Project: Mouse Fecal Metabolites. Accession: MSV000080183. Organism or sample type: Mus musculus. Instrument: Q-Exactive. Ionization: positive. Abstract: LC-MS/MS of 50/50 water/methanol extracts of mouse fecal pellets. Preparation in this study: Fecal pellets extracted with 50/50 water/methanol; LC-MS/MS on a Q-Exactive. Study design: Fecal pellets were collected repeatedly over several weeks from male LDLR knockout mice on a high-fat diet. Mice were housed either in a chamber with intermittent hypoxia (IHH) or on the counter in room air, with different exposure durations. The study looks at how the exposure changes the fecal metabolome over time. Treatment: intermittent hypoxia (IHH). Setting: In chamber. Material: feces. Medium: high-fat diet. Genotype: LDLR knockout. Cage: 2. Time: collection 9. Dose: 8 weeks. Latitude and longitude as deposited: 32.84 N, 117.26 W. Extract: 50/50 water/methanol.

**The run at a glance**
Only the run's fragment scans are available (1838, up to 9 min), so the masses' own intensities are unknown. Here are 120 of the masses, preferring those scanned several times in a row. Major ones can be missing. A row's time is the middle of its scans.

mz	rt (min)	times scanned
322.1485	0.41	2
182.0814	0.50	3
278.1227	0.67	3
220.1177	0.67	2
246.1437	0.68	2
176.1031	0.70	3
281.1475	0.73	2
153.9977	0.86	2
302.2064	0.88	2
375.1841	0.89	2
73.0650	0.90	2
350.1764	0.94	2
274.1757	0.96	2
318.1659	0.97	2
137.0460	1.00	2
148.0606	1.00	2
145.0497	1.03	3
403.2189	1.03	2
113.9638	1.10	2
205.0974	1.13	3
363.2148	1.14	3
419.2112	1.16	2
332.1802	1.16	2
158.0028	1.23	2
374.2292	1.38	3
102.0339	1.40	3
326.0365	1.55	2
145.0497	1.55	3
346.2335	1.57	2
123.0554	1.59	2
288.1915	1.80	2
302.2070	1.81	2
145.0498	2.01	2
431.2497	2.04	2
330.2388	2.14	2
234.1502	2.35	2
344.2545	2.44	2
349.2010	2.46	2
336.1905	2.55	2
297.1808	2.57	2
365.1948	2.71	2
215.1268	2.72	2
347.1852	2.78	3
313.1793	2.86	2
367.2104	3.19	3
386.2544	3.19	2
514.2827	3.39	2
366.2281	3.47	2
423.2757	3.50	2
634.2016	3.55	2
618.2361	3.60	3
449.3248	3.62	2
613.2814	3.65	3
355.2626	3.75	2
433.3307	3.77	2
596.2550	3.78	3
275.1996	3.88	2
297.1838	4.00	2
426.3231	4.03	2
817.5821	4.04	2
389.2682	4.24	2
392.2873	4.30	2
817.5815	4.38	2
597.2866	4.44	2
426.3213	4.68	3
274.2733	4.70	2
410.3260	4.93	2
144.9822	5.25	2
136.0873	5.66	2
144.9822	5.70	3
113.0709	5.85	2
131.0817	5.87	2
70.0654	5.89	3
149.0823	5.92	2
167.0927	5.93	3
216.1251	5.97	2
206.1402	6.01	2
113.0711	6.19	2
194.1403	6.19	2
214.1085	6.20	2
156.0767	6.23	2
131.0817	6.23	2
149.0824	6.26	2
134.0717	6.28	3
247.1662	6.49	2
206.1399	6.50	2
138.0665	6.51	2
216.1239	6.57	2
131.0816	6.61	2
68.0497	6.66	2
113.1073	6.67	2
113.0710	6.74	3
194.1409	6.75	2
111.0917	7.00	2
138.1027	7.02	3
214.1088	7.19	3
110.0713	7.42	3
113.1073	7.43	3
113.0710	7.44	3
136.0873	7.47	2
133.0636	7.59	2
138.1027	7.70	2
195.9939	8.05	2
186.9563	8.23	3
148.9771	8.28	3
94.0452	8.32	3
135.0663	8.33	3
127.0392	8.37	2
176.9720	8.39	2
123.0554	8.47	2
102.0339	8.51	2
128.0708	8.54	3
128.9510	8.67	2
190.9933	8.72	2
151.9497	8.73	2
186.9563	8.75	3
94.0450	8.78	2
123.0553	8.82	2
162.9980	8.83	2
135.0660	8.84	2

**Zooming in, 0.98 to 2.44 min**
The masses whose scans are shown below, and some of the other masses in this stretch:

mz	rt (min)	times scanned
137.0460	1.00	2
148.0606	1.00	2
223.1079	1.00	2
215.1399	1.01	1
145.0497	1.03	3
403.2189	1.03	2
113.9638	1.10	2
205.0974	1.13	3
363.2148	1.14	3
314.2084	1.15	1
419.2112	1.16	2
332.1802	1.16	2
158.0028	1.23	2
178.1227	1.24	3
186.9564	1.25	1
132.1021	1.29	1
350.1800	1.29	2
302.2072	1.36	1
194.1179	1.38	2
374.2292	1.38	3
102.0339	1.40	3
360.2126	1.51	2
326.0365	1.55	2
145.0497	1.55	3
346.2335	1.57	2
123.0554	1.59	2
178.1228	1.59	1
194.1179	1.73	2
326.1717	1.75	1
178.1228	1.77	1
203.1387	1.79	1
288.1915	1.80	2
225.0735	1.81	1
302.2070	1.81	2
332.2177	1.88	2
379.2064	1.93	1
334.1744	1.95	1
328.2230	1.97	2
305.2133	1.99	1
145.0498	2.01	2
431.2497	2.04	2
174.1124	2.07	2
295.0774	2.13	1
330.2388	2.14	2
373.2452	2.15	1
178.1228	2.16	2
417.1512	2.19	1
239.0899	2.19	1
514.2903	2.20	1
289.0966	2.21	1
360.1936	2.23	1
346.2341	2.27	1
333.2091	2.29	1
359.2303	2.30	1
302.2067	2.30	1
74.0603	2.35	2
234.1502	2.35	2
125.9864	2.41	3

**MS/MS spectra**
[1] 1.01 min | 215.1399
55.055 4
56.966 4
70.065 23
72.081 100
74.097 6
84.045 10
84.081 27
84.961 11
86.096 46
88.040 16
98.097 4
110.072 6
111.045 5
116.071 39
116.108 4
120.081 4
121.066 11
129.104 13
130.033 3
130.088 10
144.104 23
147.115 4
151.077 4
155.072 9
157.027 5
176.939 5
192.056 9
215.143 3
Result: The ion is C10H19N2O3+. Likely class: Carboxylic acids and derivatives. Possibly formed in the source.
Annotated peaks: m/z 55.055 C4H7+; m/z 70.065 C4H8N+; m/z 72.081 C4H10N+; m/z 74.097 C4H12N+; m/z 84.045 C4H6NO+; m/z 84.081 C5H10N+; m/z 86.096 C5H12N+; m/z 88.040 C3H6NO2+; m/z 98.097 C6H12N+; m/z 116.071 C5H10NO2+ (C5H9NO lost); m/z 120.081 C8H10N+

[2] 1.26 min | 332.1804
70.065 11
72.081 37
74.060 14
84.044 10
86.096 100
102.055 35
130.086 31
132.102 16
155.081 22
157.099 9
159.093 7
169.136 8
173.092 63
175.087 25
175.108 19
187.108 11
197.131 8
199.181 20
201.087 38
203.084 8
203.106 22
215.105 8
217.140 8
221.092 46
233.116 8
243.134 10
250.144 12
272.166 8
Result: Ion C14H26N3O6+, likely [M+H]+ of C14H25N3O6; structure open.
Annotated peaks: m/z 70.065 C4H8N+; m/z 72.081 C4H10N+; m/z 74.060 C3H8NO+; m/z 84.044 C4H6NO+; m/z 86.096 C5H12N+; m/z 102.055 C4H8NO2+; m/z 130.086 C6H12NO2+; m/z 132.102 C6H14NO2+; m/z 155.081 C7H11N2O2+; m/z 173.092 C7H13N2O3+; m/z 175.087 C10H11N2O+; m/z 175.108 C7H15N2O3+; m/z 187.108 C8H15N2O3+; m/z 199.181 C11H23N2O+; m/z 201.087 C8H13N2O4+; m/z 221.092 C11H13N2O3+; m/z 243.134 C11H19N2O4+ (C3H7NO2 lost)

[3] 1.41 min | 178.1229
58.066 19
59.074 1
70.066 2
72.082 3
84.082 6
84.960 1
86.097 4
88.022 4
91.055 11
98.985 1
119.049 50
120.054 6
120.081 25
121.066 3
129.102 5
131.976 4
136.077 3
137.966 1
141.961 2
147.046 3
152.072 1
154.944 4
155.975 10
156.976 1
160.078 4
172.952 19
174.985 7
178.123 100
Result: The ion is C11H16NO+. Likely class: Benzene and substituted derivatives.
Ranked candidates for C11H16NO [M]+: (2-formylphenyl)methyl-trimethylazanium, C[N+](C)(C)Cc1ccccc1C=O, p=0.28; (3-formylphenyl)methyl-trimethylazanium, C[N+](C)(C)Cc1cccc(C=O)c1, p=0.22; trimethyl(phenacyl)azanium, C[N+](C)(C)CC(=O)c1ccccc1, p=0.10; something else, p=0.40
Annotated peaks: m/z 58.066 C3H8N+; m/z 72.082 C4H10N+; m/z 84.082 C5H10N+ (C6H6O lost); m/z 86.097 C5H12N+ (C6H4O lost); m/z 91.055 C7H7+ (C4H9NO lost); m/z 119.049 C8H7O+ (C3H9N lost); m/z 120.081 C8H10N+ (C3H6O lost); m/z 121.066 C8H9O+ (C3H7N lost); m/z 178.123 precursor

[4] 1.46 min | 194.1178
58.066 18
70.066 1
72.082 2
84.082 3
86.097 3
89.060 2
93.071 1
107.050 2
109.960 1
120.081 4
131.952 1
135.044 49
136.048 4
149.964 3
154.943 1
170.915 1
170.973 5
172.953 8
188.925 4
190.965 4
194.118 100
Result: The ion is C11H16NO2+.
Annotated peaks: m/z 58.066 C3H8N+; m/z 72.082 C4H10N+; m/z 84.082 C5H10N+; m/z 86.097 C5H12N+; m/z 120.081 C8H10N+ (C3H6O2 lost); m/z 135.044 C8H7O2+ (C3H9N lost); m/z 194.118 precursor

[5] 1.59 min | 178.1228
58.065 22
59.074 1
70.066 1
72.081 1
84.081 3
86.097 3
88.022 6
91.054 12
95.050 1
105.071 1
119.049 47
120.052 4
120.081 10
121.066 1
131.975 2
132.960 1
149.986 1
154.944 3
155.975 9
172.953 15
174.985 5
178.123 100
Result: The ion is C11H16NO+. Likely class: Benzene and substituted derivatives.
Ranked candidates for C11H16NO [M]+: (2-formylphenyl)methyl-trimethylazanium, C[N+](C)(C)Cc1ccccc1C=O, p=0.28; (3-formylphenyl)methyl-trimethylazanium, C[N+](C)(C)Cc1cccc(C=O)c1, p=0.22; trimethyl(phenacyl)azanium, C[N+](C)(C)CC(=O)c1ccccc1, p=0.10; something else, p=0.40
Annotated peaks: m/z 58.065 C3H8N+; m/z 84.081 C5H10N+ (C6H6O lost); m/z 86.097 C5H12N+ (C6H4O lost); m/z 91.054 C7H7+ (C4H9NO lost); m/z 119.049 C8H7O+ (C3H9N lost); m/z 120.081 C8H10N+ (C3H6O lost); m/z 178.123 precursor

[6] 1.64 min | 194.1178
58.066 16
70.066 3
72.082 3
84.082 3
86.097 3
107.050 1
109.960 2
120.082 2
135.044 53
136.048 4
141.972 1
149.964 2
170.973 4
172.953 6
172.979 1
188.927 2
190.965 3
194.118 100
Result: The ion is C11H16NO2+.
Ranked candidates for C11H16NO2 [M]+: (4-carboxyphenyl)methyl-trimethylazanium, C[N+](C)(C)Cc1ccc(C(=O)O)cc1, p=0.15; C[N+](C)(C)CC(=O)c1ccc(O)cc1 (in silico), p=0.07; something else, p=0.78
Annotated peaks: m/z 58.066 C3H8N+; m/z 70.066 C4H8N+; m/z 72.082 C4H10N+; m/z 84.082 C5H10N+; m/z 86.097 C5H12N+; m/z 135.044 C8H7O2+ (C3H9N lost); m/z 194.118 precursor

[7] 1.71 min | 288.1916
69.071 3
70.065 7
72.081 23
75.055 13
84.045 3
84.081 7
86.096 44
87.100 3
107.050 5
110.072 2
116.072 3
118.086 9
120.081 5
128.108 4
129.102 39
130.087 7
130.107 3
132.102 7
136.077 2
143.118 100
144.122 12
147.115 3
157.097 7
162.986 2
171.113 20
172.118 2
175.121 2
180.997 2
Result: Ion C13H26N3O4+, likely [M+H]+ of C13H25N3O4; structure open.
Ranked candidates for C13H25N3O4 [M+H]+: Gly-Ile-Val, CCC(C)C(NC(=O)CN)C(=O)NC(C(=O)O)C(C)C, p=0.23; Gly-Leu-Val, CC(C)CC(NC(=O)CN)C(=O)NC(C(=O)O)C(C)C, p=0.07; something else, p=0.70
Annotated peaks: m/z 70.065 C4H8N+; m/z 72.081 C4H10N+; m/z 75.055 C2H7N2O+; m/z 84.081 C5H10N+; m/z 86.096 C5H12N+; m/z 118.086 C5H12NO2+; m/z 120.081 C8H10N+; m/z 129.102 C6H13N2O+; m/z 130.087 C6H12NO2+; m/z 132.102 C6H14NO2+; m/z 143.118 C7H15N2O+; m/z 157.097 C7H13N2O2+; m/z 171.113 C8H15N2O2+

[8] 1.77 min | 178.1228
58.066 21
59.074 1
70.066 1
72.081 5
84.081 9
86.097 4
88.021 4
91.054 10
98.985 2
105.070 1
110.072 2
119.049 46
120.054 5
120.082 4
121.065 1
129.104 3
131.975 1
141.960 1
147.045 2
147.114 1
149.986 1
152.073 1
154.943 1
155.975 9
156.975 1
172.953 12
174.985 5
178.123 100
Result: The ion is C11H16NO+. Likely class: Benzene and substituted derivatives.
Ranked candidates for C11H16NO [M]+: (2-formylphenyl)methyl-trimethylazanium, C[N+](C)(C)Cc1ccccc1C=O, p=0.28; (3-formylphenyl)methyl-trimethylazanium, C[N+](C)(C)Cc1cccc(C=O)c1, p=0.22; trimethyl(phenacyl)azanium, C[N+](C)(C)CC(=O)c1ccccc1, p=0.10; something else, p=0.40
Annotated peaks: m/z 58.066 C3H8N+; m/z 72.081 C4H10N+; m/z 84.081 C5H10N+ (C6H6O lost); m/z 86.097 C5H12N+ (C6H4O lost); m/z 91.054 C7H7+ (C4H9NO lost); m/z 119.049 C8H7O+ (C3H9N lost); m/z 178.123 precursor

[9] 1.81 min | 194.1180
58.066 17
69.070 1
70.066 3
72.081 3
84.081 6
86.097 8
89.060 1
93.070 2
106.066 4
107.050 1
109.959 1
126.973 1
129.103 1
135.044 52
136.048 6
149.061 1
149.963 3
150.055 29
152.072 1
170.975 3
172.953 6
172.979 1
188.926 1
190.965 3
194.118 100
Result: The ion is C11H16NO2+.
Annotated peaks: m/z 58.066 C3H8N+; m/z 70.066 C4H8N+; m/z 72.081 C4H10N+; m/z 84.081 C5H10N+; m/z 86.097 C5H12N+; m/z 135.044 C8H7O2+ (C3H9N lost); m/z 150.055 C8H8NO2+ (C3H8 lost); m/z 194.118 precursor

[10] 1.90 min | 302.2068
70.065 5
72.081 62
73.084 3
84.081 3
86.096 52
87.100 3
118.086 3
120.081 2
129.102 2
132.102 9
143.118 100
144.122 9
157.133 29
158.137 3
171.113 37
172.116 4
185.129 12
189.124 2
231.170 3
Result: Ion C14H28N3O4+, likely [M+H]+ of C14H27N3O4; structure open.
Ranked candidates for C14H27N3O4 [M+H]+: Ala-Val-Ile, CCC(C)C(NC(=O)C(NC(=O)C(C)N)C(C)C)C(=O)O, p=0.18; Ala-Val-Leu, CC(C)CC(NC(=O)C(NC(=O)C(C)N)C(C)C)C(=O)O, p=0.12; something else, p=0.70
Annotated peaks: m/z 70.065 C4H8N+; m/z 72.081 C4H10N+; m/z 86.096 C5H12N+; m/z 132.102 C6H14NO2+; m/z 143.118 C7H15N2O+; m/z 157.133 C8H17N2O+; m/z 171.113 C8H15N2O2+; m/z 185.129 C9H17N2O2+

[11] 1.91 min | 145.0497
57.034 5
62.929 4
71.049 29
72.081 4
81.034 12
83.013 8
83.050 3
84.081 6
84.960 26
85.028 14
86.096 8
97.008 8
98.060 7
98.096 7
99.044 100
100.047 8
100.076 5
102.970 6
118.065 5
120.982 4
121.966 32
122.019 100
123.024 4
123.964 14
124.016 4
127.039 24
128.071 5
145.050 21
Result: The ion is C6H9O4+.
Annotated peaks: m/z 57.034 C3H5O+ (C3H4O3 lost); m/z 71.049 C4H7O+ (C2H2O3 lost); m/z 81.034 C5H5O+ (CH2O2 + H2O lost); m/z 83.013 C4H3O2+ (C2H6O2 lost); m/z 85.028 C4H5O2+ (C2H4O2 lost); m/z 99.044 C5H7O2+ (CH2O2 lost); m/z 127.039 C6H7O3+ (H2O lost); m/z 145.050 precursor

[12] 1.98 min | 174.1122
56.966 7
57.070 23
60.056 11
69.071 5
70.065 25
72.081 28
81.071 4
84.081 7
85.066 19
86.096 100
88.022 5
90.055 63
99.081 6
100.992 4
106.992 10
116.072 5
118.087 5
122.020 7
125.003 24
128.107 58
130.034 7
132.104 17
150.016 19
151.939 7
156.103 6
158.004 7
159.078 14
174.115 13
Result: Ion C8H16NO3+, likely [M+H]+ of C8H15NO3; structure open. Likely class: Carboxylic acids and derivatives.
Ranked candidates for C8H15NO3 [M+H]+: N-acetyl-l-leucine, CC(=O)NC(CC(C)C)C(=O)O, p=0.37; N-acetyl-d-norleucine, CCCCC(NC(C)=O)C(=O)O, p=0.11; N-Acetyl-allo-isoleucine, CCC(C)C(NC(C)=O)C(=O)O, p=0.05; something else, p=0.47
Annotated peaks: m/z 57.070 C4H9+; m/z 69.071 C5H9+; m/z 70.065 C4H8N+; m/z 72.081 C4H10N+; m/z 81.071 C6H9+ (C2H7NO3 lost); m/z 84.081 C5H10N+ (C3H6O3 lost); m/z 85.066 C5H9O+ (C3H7NO2 lost); m/z 86.096 C5H12N+ (C3H4O3 lost); m/z 90.055 C3H8NO2+ (C5H8O lost); m/z 99.081 C6H11O+ (C2H5NO2 lost); m/z 116.072 C5H10NO2+ (C3H6O lost); m/z 128.107 C7H14NO+ (CH2O2 lost); m/z 156.103 C8H14NO2+ (H2O lost)

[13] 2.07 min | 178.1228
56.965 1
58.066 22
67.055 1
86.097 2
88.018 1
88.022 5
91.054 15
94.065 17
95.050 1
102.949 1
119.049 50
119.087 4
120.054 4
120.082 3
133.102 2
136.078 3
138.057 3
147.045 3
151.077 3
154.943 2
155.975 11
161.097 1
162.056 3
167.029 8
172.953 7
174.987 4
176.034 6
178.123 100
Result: Ion C11H16NO+, likely [M+H]+ of C11H15NO; structure open.
Annotated peaks: m/z 58.066 C3H8N+; m/z 91.054 C7H7+ (C4H9NO lost); m/z 94.065 C6H8N+ (C5H8O lost); m/z 119.049 C8H7O+ (C3H9N lost); m/z 178.123 precursor

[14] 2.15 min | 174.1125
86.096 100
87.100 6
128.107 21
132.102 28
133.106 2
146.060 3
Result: C8H15NO3, seen as [M+H]+. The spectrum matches N-acetyl-l-leucine, CC(=O)NC(CC(C)C)C(=O)O (MSI level 2). Isomers are not excluded.
Annotated peaks: m/z 86.096 C5H12N+ (C3H4O3 lost); m/z 128.107 C7H14NO+ (CH2O2 lost); m/z 132.102 C6H14NO2+ (C2H2O lost)

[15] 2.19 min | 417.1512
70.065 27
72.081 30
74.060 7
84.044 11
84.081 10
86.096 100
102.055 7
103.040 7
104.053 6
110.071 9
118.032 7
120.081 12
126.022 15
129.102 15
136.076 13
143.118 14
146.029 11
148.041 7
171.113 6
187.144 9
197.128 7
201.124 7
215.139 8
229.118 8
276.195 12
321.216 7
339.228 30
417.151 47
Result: Small ions: 143.118 C7H15N2O+, 136.076 C8H10NO+, 120.081 C8H10N+, 110.071 C5H8N3+, 102.055 C4H8NO2+, 86.096 C5H12N+, 84.081 C5H10N+, 84.044 C4H6NO+, 74.060 C3H8NO+, 72.081 C4H10N+, 70.065 C4H8N+. Tentative formulas, best first: C18H29N2O5S2+ 0.12. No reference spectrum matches.

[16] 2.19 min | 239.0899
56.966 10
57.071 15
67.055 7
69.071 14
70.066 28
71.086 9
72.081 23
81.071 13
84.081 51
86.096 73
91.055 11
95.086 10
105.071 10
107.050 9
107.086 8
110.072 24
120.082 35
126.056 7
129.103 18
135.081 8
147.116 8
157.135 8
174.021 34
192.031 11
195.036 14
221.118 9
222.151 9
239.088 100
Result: Small ions: 129.103 C6H13N2O+, 107.086 C8H11+, 95.086 C7H11+, 86.096 C5H12N+, 84.081 C5H10N+, 81.071 C6H9+, 72.081 C4H10N+, 71.086 C5H11+, 70.066 C4H8N+, 69.071 C5H9+, 67.055 C5H7+, 57.071 C4H9+. Tentative formulas, best first: C6H16N4O4P+ 0.10. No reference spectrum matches.

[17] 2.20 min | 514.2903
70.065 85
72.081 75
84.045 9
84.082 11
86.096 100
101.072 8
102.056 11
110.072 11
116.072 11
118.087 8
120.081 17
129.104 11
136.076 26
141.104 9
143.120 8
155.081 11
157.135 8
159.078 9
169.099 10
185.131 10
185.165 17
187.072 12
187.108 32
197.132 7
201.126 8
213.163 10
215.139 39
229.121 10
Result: Small ions: 136.076 C8H10NO+, 120.081 C8H10N+, 118.087 C5H12NO2+, 102.056 C4H8NO2+, 101.072 C4H9N2O+, 86.096 C5H12N+, 84.082 C5H10N+, 84.045 C4H6NO+, 72.081 C4H10N+, 70.065 C4H8N+. No confident formula. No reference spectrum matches.

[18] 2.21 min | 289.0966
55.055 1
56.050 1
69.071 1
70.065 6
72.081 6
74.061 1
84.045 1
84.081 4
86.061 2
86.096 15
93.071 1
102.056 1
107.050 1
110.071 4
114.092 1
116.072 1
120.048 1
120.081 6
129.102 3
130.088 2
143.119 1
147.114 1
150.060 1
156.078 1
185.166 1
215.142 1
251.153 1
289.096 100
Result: Small ions: 120.081 C8H10N+, 86.096 C5H12N+, 86.061 C4H8NO+, 84.081 C5H10N+, 84.045 C4H6NO+, 72.081 C4H10N+, 70.065 C4H8N+. Tentative formulas, best first: C18H13N2O2+ 0.54; C10H17N4O4S+ 0.22. The first would be C18H12N2O2 as [M+H]+. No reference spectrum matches.

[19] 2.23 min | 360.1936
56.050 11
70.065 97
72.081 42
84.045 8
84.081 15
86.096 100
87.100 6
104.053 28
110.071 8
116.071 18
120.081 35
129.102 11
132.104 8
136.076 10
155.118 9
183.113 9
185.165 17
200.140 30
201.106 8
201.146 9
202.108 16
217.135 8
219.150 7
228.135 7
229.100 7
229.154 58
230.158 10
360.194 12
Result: [M+H]+ of C19H25N3O4; a weak lead is Phe-Pro-Pro, NC(Cc1ccccc1)C(=O)N1CCCC1C(=O)N1CCCC1C(=O)O or something close to it. A better scan would help confirm this.
Annotated peaks: m/z 56.050 C3H6N+; m/z 70.065 C4H8N+; m/z 72.081 C4H10N+; m/z 84.045 C4H6NO+; m/z 84.081 C5H10N+; m/z 86.096 C5H12N+; m/z 110.071 C5H8N3+; m/z 116.071 C5H10NO2+; m/z 120.081 C8H10N+; m/z 129.102 C6H13N2O+; m/z 136.076 C8H10NO+; m/z 155.118 C8H15N2O+; m/z 183.113 C9H15N2O2+; m/z 185.165 C10H21N2O+; m/z 200.140 C9H18N3O2+; m/z 202.108 C9H16NO4+; m/z 217.135 C13H17N2O+; m/z 219.150 C13H19N2O+; m/z 228.135 C10H18N3O3+; m/z 229.100 C18H13+; m/z 229.154 C11H21N2O3+; m/z 360.194 precursor

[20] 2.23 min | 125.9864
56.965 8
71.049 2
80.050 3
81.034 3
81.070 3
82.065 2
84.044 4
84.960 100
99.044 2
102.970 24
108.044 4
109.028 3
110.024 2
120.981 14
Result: Likely calcium adduct ion: CaC3H4NO2+.

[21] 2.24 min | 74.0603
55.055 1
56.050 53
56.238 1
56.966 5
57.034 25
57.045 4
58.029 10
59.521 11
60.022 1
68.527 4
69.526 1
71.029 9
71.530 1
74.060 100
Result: Ion C3H8NO+, likely [M+H]+ of C3H7NO; structure open.
Ranked candidates for C3H7NO [M+H]+: Aminoacetone, CC(=O)CN, p=0.27; Propanamide, CCC(N)=O, p=0.04; 3-Aminopropanal, NCCC=O, p=0.03; something else, p=0.66
Annotated peaks: m/z 56.050 C3H6N+ (H2O lost); m/z 57.034 C3H5O+ (NH3 lost); m/z 58.029 C2H4NO+ (CH4 lost); m/z 74.060 precursor

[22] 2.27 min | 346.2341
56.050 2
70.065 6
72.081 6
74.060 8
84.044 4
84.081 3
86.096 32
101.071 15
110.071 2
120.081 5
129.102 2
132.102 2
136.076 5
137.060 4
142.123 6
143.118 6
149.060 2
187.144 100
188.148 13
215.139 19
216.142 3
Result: Ion C16H32N3O5+, likely [M+H]+ of C16H31N3O5; structure open. Likely class: Polypeptides.
Ranked candidates for C16H31N3O5 [M+H]+: Thr-Ile-Ile, CCC(C)C(NC(=O)C(NC(=O)C(N)C(C)O)C(C)CC)C(=O)O, p=0.13; Thr-Ile-Leu, CCC(C)C(NC(=O)C(N)C(C)O)C(=O)NC(CC(C)C)C(=O)O, p=0.07; Thr-Leu-Ile, CCC(C)C(NC(=O)C(CC(C)C)NC(=O)C(N)C(C)O)C(=O)O, p=0.05; something else, p=0.75
Annotated peaks: m/z 70.065 C4H8N+; m/z 72.081 C4H10N+; m/z 74.060 C3H8NO+; m/z 86.096 C5H12N+; m/z 101.071 C4H9N2O+; m/z 120.081 C8H10N+; m/z 136.076 C8H10NO+; m/z 137.060 C8H9O2+; m/z 142.123 C8H16NO+; m/z 143.118 C7H15N2O+; m/z 187.144 C9H19N2O2+; m/z 215.139 C10H19N2O3+

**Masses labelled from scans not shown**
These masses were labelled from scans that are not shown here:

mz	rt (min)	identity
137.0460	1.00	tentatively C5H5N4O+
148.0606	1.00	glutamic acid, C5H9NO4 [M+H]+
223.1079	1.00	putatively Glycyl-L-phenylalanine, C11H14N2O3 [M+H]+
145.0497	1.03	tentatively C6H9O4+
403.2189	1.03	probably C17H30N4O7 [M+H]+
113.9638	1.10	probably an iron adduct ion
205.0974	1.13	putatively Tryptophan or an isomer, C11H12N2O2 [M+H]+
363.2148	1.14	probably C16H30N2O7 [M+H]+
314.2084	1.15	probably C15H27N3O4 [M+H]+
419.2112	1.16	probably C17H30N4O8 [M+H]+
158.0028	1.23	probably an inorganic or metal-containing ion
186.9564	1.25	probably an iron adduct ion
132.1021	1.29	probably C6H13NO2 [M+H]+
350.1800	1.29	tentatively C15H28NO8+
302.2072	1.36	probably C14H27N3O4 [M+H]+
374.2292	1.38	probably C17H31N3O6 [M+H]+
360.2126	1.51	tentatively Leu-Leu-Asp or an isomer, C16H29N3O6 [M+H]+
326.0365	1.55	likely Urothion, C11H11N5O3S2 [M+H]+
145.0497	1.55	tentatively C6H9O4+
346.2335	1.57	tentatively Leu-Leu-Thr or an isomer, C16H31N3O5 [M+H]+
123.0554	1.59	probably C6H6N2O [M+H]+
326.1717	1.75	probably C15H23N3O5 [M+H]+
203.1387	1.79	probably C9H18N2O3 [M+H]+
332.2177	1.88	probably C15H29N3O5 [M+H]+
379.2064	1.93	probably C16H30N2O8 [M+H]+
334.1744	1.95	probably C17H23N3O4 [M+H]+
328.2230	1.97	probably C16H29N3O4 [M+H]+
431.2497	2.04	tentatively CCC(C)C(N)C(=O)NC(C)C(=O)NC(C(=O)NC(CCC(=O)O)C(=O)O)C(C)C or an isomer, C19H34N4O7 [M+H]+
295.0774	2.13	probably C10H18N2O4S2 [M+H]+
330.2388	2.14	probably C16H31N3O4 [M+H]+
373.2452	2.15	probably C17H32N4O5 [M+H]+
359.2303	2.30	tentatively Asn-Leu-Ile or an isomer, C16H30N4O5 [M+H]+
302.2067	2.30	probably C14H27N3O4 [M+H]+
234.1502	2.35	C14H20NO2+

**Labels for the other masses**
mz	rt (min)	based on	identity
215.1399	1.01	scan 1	C10H19N2O3+
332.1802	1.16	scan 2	probably C14H25N3O6 [M+H]+
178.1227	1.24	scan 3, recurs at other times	C11H16NO+ (perhaps background, or a peak's tail)
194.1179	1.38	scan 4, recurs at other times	C11H16NO2+ (perhaps background, or a peak's tail)
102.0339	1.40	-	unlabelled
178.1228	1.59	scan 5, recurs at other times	C11H16NO+ (perhaps background, or a peak's tail)
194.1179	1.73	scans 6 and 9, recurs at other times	C11H16NO2+ (perhaps background, or a peak's tail)
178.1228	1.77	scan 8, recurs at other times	C11H16NO+ (perhaps background, or a peak's tail)
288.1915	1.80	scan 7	probably C13H25N3O4 [M+H]+
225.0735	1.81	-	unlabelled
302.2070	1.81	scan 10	probably C14H27N3O4 [M+H]+
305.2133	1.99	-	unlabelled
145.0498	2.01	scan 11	C6H9O4+
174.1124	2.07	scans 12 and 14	putatively N-acetyl-l-leucine or an isomer, C8H15NO3 [M+H]+
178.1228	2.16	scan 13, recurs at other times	probably C11H15NO [M+H]+ (perhaps background, or a peak's tail)
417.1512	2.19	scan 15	unlabelled
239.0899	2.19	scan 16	unlabelled
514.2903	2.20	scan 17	unlabelled
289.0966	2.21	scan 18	unlabelled
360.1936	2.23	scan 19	tentatively Phe-Pro-Pro or an isomer, C19H25N3O4 [M+H]+
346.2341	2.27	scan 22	probably C16H31N3O5 [M+H]+
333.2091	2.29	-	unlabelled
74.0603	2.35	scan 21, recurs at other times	probably C3H7NO [M+H]+ (perhaps background, or a peak's tail)
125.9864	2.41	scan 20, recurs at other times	probably a calcium adduct ion (perhaps background, or a peak's tail)